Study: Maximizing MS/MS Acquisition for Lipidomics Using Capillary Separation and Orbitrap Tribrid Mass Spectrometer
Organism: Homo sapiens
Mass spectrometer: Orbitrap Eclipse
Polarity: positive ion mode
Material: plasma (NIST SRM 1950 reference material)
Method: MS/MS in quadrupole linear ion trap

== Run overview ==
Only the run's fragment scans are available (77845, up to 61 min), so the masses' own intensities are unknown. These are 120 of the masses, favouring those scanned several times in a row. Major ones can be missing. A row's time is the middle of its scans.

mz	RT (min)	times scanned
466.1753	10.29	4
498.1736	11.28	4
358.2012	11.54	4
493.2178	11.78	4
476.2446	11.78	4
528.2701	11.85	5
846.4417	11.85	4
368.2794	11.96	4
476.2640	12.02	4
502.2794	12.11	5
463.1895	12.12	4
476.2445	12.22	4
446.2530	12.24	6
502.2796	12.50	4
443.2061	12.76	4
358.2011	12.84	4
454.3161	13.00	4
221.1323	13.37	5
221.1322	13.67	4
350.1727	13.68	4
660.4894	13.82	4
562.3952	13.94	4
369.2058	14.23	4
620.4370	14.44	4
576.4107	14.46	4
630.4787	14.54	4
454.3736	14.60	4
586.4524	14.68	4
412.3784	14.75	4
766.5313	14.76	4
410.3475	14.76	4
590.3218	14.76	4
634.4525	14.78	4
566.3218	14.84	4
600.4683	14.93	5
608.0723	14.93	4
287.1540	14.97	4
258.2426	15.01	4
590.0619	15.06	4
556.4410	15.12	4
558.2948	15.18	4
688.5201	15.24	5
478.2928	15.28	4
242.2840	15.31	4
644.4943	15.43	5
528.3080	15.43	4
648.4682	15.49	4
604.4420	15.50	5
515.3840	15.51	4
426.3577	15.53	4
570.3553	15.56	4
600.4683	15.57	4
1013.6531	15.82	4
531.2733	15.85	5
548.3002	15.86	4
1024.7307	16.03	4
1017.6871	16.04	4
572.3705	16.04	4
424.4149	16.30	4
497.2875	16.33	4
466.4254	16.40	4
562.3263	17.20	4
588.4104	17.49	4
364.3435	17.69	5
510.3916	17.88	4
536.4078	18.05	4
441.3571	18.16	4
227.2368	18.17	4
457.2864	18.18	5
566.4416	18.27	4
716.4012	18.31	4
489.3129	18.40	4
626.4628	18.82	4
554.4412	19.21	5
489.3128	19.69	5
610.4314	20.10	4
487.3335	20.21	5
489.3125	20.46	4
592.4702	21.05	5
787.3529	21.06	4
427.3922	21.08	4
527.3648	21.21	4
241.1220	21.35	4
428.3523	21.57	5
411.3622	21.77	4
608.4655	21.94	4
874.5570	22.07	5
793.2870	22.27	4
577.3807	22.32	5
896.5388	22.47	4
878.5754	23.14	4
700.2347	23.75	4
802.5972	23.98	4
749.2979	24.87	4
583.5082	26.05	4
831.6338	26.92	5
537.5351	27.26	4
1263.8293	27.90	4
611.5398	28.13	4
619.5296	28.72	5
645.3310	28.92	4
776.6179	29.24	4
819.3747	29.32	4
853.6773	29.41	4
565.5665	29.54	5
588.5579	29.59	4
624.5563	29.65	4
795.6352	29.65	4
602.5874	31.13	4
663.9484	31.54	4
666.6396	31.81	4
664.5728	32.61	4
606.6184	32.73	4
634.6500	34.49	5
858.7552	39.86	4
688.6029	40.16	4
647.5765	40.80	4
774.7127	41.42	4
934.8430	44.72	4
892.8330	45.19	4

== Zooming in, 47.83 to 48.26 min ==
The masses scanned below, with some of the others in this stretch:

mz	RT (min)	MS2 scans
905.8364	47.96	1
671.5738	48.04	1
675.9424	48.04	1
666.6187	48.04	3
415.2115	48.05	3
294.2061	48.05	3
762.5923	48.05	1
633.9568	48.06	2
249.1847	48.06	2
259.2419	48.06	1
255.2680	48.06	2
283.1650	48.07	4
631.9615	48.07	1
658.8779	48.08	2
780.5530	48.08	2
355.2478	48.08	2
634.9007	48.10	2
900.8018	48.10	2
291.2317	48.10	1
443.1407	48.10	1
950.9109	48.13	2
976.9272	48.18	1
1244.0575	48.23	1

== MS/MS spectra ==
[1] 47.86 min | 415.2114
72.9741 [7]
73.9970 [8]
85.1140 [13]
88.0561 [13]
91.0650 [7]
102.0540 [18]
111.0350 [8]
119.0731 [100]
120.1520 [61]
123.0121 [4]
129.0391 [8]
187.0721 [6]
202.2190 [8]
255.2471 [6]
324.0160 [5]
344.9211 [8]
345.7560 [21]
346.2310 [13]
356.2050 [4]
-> Tentative composition C24H31O6+. A better scan would help confirm this. Much of the strong signal is not assigned to this ion.

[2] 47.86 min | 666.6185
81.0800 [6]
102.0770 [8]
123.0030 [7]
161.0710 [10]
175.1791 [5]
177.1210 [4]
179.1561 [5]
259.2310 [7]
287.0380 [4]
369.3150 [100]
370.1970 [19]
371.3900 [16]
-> C45H80NO2+; most likely C45H76O2 as [M+NH4]+. No structure assigned. Estimated probability 0.92. Likely class: Steroids and steroid derivatives. A better scan would help confirm this.
Peak assignments:
- 369.3150 = C26H41O+

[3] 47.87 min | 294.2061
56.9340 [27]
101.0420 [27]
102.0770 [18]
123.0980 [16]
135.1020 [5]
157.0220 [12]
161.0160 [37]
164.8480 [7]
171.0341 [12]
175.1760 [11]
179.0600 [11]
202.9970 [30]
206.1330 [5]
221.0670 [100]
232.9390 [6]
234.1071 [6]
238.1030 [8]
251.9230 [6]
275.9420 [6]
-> Tentative composition C17H28NO3+. Much of the strong signal is not assigned to this ion.

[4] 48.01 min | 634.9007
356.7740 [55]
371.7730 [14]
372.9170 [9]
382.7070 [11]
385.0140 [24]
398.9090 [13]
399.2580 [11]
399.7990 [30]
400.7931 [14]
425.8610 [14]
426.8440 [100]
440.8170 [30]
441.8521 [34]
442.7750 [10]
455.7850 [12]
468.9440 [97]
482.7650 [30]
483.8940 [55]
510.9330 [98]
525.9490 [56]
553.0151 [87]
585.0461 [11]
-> Likely inorganic or metal-containing ion. Estimated probability 0.65.

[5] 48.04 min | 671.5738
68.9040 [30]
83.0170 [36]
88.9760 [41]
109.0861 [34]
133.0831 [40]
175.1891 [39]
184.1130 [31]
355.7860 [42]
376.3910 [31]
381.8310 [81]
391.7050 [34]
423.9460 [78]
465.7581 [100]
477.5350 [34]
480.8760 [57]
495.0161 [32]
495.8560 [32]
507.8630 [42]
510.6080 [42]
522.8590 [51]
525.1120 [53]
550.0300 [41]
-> Tentative composition C45H76NaO2+. This ion alone may not settle the call. Much of the strong signal is not assigned to this ion.

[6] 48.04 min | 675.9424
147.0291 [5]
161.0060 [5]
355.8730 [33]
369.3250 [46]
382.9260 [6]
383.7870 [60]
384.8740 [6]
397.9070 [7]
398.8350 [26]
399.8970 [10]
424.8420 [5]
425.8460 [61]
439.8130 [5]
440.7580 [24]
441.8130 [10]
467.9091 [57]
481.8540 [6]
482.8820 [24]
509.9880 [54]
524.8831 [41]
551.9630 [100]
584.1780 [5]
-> Likely inorganic or metal-containing ion. Estimated probability 0.65.

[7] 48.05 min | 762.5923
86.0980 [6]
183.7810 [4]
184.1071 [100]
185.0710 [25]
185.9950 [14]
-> Tentative composition C42H83NO8P+. The selected precursor is its M+2 isotope peak.

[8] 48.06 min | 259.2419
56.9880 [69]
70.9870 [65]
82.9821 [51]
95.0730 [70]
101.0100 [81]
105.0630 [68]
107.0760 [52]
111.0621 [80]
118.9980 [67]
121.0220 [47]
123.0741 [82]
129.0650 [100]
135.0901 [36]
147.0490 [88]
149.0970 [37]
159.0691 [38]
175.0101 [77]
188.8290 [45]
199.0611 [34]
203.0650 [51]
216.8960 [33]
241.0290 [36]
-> No annotation.

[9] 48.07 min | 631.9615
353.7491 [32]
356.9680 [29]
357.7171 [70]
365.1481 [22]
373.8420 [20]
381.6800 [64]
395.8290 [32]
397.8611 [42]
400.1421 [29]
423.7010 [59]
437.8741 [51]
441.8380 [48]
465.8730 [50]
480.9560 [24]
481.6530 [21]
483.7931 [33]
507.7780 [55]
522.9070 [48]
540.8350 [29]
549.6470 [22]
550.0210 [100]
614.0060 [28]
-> Likely inorganic or metal-containing ion. Estimated probability 0.65.

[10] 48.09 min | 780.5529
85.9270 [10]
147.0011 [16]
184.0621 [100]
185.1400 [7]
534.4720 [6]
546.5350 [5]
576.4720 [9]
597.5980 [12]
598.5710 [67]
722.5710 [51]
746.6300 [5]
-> Tentative composition C44H79NO8P+. A better scan would help confirm this.

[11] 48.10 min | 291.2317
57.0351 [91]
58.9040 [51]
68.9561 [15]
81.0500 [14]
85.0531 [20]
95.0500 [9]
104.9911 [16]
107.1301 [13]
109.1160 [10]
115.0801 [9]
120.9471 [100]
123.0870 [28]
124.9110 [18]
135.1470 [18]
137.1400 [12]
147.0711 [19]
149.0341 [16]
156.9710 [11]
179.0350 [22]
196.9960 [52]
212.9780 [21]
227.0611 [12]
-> Tentative composition C19H31O2+. Much of the strong signal is not assigned to this ion.

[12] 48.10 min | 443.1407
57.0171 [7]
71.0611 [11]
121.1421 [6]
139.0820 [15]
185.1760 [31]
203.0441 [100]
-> Ranked ion formulas (unconfirmed): C17H23N4O10+, score 0.12.

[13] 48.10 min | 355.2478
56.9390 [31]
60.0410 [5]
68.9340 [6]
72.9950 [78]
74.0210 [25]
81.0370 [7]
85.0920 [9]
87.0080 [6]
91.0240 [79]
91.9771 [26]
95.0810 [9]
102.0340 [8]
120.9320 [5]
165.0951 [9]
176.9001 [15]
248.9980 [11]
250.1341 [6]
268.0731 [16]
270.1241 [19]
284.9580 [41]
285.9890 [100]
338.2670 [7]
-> Unassigned.

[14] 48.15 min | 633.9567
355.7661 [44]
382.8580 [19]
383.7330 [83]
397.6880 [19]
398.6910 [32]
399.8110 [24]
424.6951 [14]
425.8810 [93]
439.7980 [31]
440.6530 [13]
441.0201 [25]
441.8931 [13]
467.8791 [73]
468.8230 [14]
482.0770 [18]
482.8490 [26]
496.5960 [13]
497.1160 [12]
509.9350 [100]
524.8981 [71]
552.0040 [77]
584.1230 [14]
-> Likely inorganic or metal-containing ion. Estimated probability 0.65.

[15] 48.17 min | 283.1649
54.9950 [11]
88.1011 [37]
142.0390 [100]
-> Tentative composition C14H23N2O4+. A better scan would help confirm this. Much of the strong signal is not assigned to this ion.

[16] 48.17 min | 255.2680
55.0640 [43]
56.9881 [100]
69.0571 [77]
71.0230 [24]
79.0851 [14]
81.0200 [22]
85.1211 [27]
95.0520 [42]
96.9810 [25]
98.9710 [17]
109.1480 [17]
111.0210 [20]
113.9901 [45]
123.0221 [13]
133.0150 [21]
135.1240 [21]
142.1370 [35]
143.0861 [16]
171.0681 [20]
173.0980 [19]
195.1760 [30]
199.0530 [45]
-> Not annotated.

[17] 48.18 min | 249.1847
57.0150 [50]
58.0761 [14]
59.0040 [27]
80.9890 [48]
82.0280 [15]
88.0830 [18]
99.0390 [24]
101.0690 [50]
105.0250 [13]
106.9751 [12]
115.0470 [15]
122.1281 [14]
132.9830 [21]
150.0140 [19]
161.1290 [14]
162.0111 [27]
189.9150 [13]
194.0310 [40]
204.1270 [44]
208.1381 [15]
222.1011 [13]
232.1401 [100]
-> Precursor loses C2H7N to 204.1270.

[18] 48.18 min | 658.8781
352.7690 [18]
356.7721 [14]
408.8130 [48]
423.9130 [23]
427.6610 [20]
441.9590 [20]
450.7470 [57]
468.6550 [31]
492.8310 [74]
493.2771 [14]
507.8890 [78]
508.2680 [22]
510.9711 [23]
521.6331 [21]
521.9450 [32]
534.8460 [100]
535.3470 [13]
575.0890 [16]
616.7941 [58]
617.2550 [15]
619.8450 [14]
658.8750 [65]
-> Likely inorganic or metal-containing ion. Estimated probability 0.65.

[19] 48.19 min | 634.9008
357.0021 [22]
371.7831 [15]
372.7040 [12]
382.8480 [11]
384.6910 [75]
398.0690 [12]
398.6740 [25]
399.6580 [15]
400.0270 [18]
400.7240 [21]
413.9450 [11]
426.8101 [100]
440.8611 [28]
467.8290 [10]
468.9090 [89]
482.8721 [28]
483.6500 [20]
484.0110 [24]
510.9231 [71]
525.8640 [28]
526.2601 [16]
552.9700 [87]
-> Likely inorganic or metal-containing ion. Estimated probability 0.65.

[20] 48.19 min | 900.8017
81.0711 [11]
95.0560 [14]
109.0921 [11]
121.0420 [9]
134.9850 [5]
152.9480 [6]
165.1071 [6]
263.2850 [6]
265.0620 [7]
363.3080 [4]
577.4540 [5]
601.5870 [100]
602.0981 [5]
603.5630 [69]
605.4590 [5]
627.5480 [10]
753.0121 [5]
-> The ion is C57H106NO6+.

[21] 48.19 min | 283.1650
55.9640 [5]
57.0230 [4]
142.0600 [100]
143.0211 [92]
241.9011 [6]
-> Tentative composition C14H23N2O4+. A better scan would help confirm this. Much of the strong signal is not assigned to this ion.

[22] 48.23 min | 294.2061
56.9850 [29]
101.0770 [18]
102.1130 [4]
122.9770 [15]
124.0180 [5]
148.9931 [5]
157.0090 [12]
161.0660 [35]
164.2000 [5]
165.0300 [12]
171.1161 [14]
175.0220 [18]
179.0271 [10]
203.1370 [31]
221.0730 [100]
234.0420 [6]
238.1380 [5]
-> Tentative composition C17H28NO3+. Much of the strong signal is not assigned to this ion.

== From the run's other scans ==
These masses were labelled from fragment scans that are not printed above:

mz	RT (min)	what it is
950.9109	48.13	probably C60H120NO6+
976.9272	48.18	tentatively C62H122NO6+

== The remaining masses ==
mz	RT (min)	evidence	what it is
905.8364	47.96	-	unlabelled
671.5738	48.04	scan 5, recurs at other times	tentatively C45H76NaO2+ (the spectrum may be mixed) (perhaps background, or a peak's tail)
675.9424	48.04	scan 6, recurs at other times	probably an inorganic or metal-containing ion (perhaps background, or a peak's tail)
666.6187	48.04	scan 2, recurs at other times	probably C45H76O2 [M+NH4]+ (perhaps background, or a peak's tail)
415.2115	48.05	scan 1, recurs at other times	tentatively C24H31O6+ (the spectrum may be mixed) (perhaps background, or a peak's tail)
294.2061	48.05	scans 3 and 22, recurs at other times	tentatively C17H28NO3+ (the spectrum may be mixed) (perhaps background, or a peak's tail)
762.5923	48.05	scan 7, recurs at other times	perhaps an isotope peak of C42H83NO8P+ (perhaps background, or a peak's tail)
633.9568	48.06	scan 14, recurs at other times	probably an inorganic or metal-containing ion (perhaps background, or a peak's tail)
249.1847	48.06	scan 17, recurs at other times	unlabelled (perhaps background, or a peak's tail)
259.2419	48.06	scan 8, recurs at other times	unlabelled (perhaps background, or a peak's tail)
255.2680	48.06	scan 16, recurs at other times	unlabelled (perhaps background, or a peak's tail)
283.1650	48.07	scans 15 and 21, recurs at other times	tentatively C14H23N2O4+ (the spectrum may be mixed) (perhaps background, or a peak's tail)
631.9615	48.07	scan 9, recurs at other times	probably an inorganic or metal-containing ion (perhaps background, or a peak's tail)
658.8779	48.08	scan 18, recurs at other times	probably an inorganic or metal-containing ion (perhaps background, or a peak's tail)
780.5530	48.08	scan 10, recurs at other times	tentatively C44H79NO8P+ (perhaps background, or a peak's tail)
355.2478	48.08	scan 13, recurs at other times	unlabelled (perhaps background, or a peak's tail)
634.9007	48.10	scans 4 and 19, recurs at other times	probably an inorganic or metal-containing ion (perhaps background, or a peak's tail)
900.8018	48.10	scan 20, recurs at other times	probably C57H106NO6+ (perhaps background, or a peak's tail)
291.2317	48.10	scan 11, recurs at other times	tentatively C19H31O2+ (the spectrum may be mixed) (perhaps background, or a peak's tail)
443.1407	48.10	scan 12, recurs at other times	unlabelled (perhaps background, or a peak's tail)
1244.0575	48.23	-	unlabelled